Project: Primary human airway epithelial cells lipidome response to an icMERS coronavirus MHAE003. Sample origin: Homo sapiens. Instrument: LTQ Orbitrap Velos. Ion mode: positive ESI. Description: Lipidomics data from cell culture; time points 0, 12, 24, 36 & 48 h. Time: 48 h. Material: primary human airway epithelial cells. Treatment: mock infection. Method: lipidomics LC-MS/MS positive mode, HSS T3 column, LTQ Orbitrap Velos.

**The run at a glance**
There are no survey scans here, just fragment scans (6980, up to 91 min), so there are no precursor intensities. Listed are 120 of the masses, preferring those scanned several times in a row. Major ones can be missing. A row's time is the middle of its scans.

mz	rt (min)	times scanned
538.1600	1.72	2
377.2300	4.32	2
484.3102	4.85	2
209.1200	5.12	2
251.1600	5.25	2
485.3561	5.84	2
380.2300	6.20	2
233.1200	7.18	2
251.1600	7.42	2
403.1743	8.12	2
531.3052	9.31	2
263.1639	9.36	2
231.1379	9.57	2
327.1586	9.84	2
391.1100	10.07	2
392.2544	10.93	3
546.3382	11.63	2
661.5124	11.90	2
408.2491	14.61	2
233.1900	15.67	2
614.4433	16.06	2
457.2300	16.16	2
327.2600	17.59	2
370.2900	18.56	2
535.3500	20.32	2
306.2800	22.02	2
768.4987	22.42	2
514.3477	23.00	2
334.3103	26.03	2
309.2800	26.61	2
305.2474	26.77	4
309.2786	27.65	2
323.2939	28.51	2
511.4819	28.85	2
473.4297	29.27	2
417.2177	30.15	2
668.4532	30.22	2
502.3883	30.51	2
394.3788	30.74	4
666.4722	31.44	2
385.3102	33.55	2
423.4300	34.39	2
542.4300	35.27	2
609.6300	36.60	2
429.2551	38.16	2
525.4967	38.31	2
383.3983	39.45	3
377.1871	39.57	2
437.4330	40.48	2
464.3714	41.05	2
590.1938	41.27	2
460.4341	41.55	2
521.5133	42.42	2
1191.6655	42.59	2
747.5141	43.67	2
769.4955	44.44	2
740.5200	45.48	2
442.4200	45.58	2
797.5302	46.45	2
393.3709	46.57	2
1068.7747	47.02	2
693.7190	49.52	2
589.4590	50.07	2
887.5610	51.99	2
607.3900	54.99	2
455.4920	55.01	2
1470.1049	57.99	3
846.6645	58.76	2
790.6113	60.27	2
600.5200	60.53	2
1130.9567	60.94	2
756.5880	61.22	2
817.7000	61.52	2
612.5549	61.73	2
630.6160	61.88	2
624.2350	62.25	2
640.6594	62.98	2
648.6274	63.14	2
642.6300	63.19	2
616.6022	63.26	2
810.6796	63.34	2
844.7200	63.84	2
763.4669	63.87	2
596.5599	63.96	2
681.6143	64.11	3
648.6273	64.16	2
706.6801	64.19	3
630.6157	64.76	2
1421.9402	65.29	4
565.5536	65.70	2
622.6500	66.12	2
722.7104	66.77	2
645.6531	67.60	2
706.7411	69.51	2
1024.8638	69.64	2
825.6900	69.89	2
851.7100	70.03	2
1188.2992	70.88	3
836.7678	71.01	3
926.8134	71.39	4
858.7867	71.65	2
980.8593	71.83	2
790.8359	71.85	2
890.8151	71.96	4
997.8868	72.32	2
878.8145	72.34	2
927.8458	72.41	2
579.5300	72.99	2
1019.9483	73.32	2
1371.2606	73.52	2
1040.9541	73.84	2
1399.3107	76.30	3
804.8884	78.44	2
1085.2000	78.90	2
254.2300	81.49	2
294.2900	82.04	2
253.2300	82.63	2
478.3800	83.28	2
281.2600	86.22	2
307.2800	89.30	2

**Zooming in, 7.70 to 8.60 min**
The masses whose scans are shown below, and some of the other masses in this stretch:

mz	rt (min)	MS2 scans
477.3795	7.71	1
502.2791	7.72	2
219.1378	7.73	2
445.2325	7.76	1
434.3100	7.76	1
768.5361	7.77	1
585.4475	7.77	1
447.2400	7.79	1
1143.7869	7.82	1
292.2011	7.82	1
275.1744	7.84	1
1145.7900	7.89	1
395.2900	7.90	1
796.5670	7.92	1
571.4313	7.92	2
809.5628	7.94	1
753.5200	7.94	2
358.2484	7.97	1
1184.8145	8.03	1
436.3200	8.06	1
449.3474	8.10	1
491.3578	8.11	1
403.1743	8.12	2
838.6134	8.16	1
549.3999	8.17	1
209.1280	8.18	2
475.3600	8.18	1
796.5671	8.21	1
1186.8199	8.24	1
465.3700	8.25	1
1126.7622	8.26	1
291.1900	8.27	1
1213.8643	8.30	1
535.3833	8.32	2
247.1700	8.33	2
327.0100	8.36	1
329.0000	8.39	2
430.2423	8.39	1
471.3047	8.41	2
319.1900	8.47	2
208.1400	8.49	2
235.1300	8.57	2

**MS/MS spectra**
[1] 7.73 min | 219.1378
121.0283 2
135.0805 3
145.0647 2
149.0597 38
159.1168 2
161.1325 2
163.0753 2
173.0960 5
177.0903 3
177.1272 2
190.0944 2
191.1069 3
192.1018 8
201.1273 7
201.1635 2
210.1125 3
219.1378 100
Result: C14H19O2+; most likely C14H18O2 as [M+H]+. No structure assigned. (p = 0.88).
Peaks:
121.0283 C7H5O2+ (C7H14 lost)
135.0805 C9H11O+ (C5H8O lost)
145.0647 C10H9O+ (C4H10O lost)
149.0597 C9H9O2+ (C5H10 lost)
159.1168 C12H15+ (C2H4O2 lost)
161.1325 C12H17+ (C2H2O2 lost)
163.0753 C10H11O2+ (C4H8 lost)
173.0960 C12H13O+ (C2H6O lost)
177.0903 C11H13O2+ (C3H6 lost)
177.1272 C12H17O+ (C2H2O lost)
191.1069 C12H15O2+ (C2H4 lost)
201.1273 C14H17O+ (H2O lost)
219.1378 C14H19O2+ (precursor)

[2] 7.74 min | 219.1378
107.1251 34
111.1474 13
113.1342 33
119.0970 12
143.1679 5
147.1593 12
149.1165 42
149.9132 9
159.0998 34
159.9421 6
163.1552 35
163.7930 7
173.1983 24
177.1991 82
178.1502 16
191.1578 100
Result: Ion formula C14H19O2+; adduct and structure open. A better scan would help confirm this. Some main peaks are unassigned, so the spectrum may be mixed.

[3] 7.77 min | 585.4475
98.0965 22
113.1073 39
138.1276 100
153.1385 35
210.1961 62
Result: Fragments with one fitting formula: 153.1385 C9H17N2+, 138.1276 C9H16N+, 113.1073 C6H13N2+, 98.0965 C6H12N+.

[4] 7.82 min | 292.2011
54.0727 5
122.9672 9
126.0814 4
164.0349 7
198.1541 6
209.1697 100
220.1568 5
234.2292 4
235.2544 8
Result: Ion formula C16H26N3O2+; adduct and structure open. A better scan would help confirm this.

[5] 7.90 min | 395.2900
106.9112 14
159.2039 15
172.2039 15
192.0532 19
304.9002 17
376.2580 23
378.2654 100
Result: Best ion formula, uncertain: C22H39N2O4+. A better scan would help confirm this.

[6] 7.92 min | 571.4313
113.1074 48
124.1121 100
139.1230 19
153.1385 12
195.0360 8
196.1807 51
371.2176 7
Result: Fragments with one fitting formula: 153.1385 C9H17N2+, 139.1230 C8H15N2+, 124.1121 C8H14N+, 113.1074 C6H13N2+. Tentative formulas, best first: C31H59N2O7+, score 0.30.

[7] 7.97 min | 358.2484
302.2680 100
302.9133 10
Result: Ion formula C21H32N3O2+; adduct and structure open. A better scan would help confirm this. Some main peaks are unassigned, so the spectrum may be mixed.

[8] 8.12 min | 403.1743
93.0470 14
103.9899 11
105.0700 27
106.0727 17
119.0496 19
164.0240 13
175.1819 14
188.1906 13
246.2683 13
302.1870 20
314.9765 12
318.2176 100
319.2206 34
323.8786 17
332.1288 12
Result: Best ion formula, uncertain: C22H27O7+.

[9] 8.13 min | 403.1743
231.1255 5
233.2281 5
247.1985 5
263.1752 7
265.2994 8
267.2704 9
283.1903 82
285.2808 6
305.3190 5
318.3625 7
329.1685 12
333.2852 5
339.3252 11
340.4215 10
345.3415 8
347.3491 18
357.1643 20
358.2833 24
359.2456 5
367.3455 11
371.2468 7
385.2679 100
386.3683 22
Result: Best ion formula, uncertain: C22H27O7+.

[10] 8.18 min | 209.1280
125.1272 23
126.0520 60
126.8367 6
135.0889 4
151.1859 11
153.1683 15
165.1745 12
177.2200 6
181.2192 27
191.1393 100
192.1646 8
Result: Ion formula C11H17N2O2+; adduct and structure open. A better scan would help confirm this. Some main peaks are unassigned, so the spectrum may be mixed.

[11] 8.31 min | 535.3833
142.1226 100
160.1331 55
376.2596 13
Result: Tentative formulas, best first: C29H51N4O5+, score 0.10.

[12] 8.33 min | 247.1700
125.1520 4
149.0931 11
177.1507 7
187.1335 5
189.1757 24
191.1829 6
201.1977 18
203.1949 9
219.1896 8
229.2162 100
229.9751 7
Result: Ion formula C16H23O2+; adduct and structure open. A better scan would help confirm this. Some main peaks are unassigned, so the spectrum may be mixed.

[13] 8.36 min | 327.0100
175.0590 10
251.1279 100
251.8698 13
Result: Best ion formula, uncertain: C9H19Cl3O4P+. A better scan would help confirm this. Some main peaks are unassigned, so the spectrum may be mixed.

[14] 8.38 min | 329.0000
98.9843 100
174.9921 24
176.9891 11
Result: C10H14KN2O4S2+; most likely C10H14N2O4S2 as [M+K]+. No structure assigned. (p = 1.00). Class: Benzene and substituted derivatives.
Peaks:
98.9843 C2H4KO2+
174.9921 C5H5NO4S+•
176.9891 C6H6KN2S+ (C4H8O4S lost)

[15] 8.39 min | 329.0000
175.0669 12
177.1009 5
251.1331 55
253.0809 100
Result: Ion formula C10H14KN2O4S2+; adduct and structure open. A better scan would help confirm this. Some main peaks are unassigned, so the spectrum may be mixed.

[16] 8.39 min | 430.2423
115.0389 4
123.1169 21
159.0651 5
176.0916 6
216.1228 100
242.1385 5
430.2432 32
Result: [M+H]+ of C21H35NO8, probably COC(=O)CCC(=O)OCCN1C(C)(C)CC(OC(=O)CCC(=O)OC)CC1(C)C. (p = 0.77). Class: Carboxylic acids and derivatives.
Peaks:
115.0389 C5H7O3+ (piece *C(=O)CCC(=O)OC)
123.1169 C9H15+
159.0651 C7H11O4+ (piece *CCOC(=O)CCC(=O)OC)
176.0916 C7H14NO4+
216.1228 C10H18NO4+
242.1385 C12H20NO4+ (C9H16O4 lost)
430.2432 C21H36NO8+ (precursor)
Possible structures for C21H35NO8 [M+H]+ (probability):
COC(=O)CCC(=O)OCCN1C(C)(C)CC(OC(=O)CCC(=O)OC)CC1(C)C: 0.77
none of these: 0.23

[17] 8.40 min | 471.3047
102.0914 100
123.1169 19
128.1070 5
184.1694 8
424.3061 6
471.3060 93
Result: C24H43N2O7+; most likely C24H42N2O7 as [M+H]+. No structure assigned. (p = 0.79).
Peaks:
102.0914 C5H12NO+
123.1169 C9H15+
128.1070 C7H14NO+
184.1694 C11H22NO+
471.3060 C24H43N2O7+ (precursor)

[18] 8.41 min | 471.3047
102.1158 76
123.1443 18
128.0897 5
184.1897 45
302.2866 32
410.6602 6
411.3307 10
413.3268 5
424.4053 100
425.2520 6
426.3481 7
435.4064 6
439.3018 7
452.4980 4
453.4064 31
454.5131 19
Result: Best ion formula, uncertain: C24H43N2O7+. A better scan would help confirm this. Some main peaks are unassigned, so the spectrum may be mixed.

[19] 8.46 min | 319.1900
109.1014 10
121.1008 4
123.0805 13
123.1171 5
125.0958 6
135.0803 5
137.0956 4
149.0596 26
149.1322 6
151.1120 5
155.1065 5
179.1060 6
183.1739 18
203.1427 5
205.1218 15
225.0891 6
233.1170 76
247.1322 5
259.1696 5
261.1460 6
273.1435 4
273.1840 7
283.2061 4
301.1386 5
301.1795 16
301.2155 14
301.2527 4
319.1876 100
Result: Ion formula C19H27O4+; adduct and structure open. (p = 1.00).
Peaks:
109.1014 C8H13+
121.1008 C9H13+ (C10H14O4 lost)
123.0805 C8H11O+ (C11H16O3 lost)
123.1171 C9H15+ (C10H12O4 lost)
125.0958 C8H13O+ (C11H14O3 lost)
135.0803 C9H11O+ (C10H16O3 lost)
137.0956 C9H13O+ (C10H14O3 lost)
149.0596 C9H9O2+ (C10H18O2 lost)
149.1322 C11H17+ (C8H10O4 lost)
151.1120 C10H15O+ (C9H12O3 lost)
155.1065 C9H15O2+ (C10H12O2 lost)
179.1060 C11H15O2+ (C8H12O2 lost)
183.1739 C12H23O+ (C7H4O3 lost)
203.1427 C14H19O+ (C5H8O3 lost)
205.1218 C13H17O2+ (C6H10O2 lost)
233.1170 C14H17O3+ (C5H10O lost)
247.1322 C15H19O3+ (C4H8O lost)
259.1696 C17H23O2+ (C2H4O2 lost)
273.1840 C18H25O2+ (CH2O2 lost)
301.1795 C19H25O3+ (H2O lost)
319.1876 C19H27O4+ (precursor)

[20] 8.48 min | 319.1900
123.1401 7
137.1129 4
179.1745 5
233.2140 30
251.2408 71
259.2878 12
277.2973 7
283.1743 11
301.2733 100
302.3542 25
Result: Ion formula C19H27O4+; adduct and structure open. A better scan would help confirm this. Some main peaks are unassigned, so the spectrum may be mixed.

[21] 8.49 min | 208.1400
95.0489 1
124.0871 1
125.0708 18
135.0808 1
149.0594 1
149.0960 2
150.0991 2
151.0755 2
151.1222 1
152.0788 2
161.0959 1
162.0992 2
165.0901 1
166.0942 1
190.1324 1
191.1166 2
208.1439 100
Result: Unknown.

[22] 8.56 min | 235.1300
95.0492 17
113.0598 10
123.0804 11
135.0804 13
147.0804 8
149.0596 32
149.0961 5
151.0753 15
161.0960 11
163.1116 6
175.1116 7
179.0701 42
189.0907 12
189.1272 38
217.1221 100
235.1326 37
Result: C14H19O3+; most likely C14H18O3 as [M+H]+. No structure assigned. (p = 0.83).
Peaks:
95.0492 C6H7O+ (C8H12O2 lost)
113.0598 C6H9O2+ (C8H10O lost)
123.0804 C8H11O+ (C6H8O2 lost)
135.0804 C9H11O+ (C5H8O2 lost)
147.0804 C10H11O+ (C4H8O2 lost)
149.0596 C9H9O2+ (C5H10O lost)
149.0961 C10H13O+ (C4H6O2 lost)
151.0753 C9H11O2+ (C5H8O lost)
161.0960 C11H13O+ (C3H6O2 lost)
163.1116 C11H15O+ (C3H4O2 lost)
175.1116 C12H15O+ (C2H4O2 lost)
179.0701 C10H11O3+ (C4H8 lost)
189.0907 C12H13O2+ (C2H6O lost)
189.1272 C13H17O+ (CH2O2 lost)
217.1221 C14H17O2+ (H2O lost)
235.1326 C14H19O3+ (precursor)

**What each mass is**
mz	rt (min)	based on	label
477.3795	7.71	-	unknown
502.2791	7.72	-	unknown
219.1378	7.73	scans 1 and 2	probably C14H18O2 [M+H]+
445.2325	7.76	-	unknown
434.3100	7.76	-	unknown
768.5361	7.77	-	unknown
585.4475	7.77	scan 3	unknown
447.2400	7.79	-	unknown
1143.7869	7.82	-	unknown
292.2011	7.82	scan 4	probably C16H26N3O2+
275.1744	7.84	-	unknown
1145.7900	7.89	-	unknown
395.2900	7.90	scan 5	tentatively C22H39N2O4+
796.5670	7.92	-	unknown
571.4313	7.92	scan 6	unknown
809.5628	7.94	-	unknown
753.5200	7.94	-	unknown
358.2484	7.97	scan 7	probably C21H32N3O2+ (the spectrum may be mixed)
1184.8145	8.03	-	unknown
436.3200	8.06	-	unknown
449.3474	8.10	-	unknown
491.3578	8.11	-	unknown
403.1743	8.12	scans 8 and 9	tentatively C22H27O7+
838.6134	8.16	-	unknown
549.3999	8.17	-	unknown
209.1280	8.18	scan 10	probably C11H17N2O2+ (the spectrum may be mixed)
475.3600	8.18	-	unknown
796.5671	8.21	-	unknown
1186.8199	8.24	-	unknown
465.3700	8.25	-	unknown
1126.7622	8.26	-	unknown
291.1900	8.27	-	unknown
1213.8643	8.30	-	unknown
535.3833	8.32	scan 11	unknown
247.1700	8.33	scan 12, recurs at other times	probably C16H23O2+ (the spectrum may be mixed) (perhaps background, or a peak's tail)
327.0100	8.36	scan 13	tentatively C9H19Cl3O4P+ (the spectrum may be mixed)
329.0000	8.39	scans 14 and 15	probably C10H14N2O4S2 [M+K]+
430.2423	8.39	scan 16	likely COC(=O)CCC(=O)OCCN1C(C)(C)CC(OC(=O)CCC(=O)OC)CC1(C)C, C21H35NO8 [M+H]+, usually a lab contaminant
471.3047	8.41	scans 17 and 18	probably C24H42N2O7 [M+H]+
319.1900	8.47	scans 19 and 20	C19H27O4+
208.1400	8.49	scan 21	unknown
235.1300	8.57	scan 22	probably C14H18O3 [M+H]+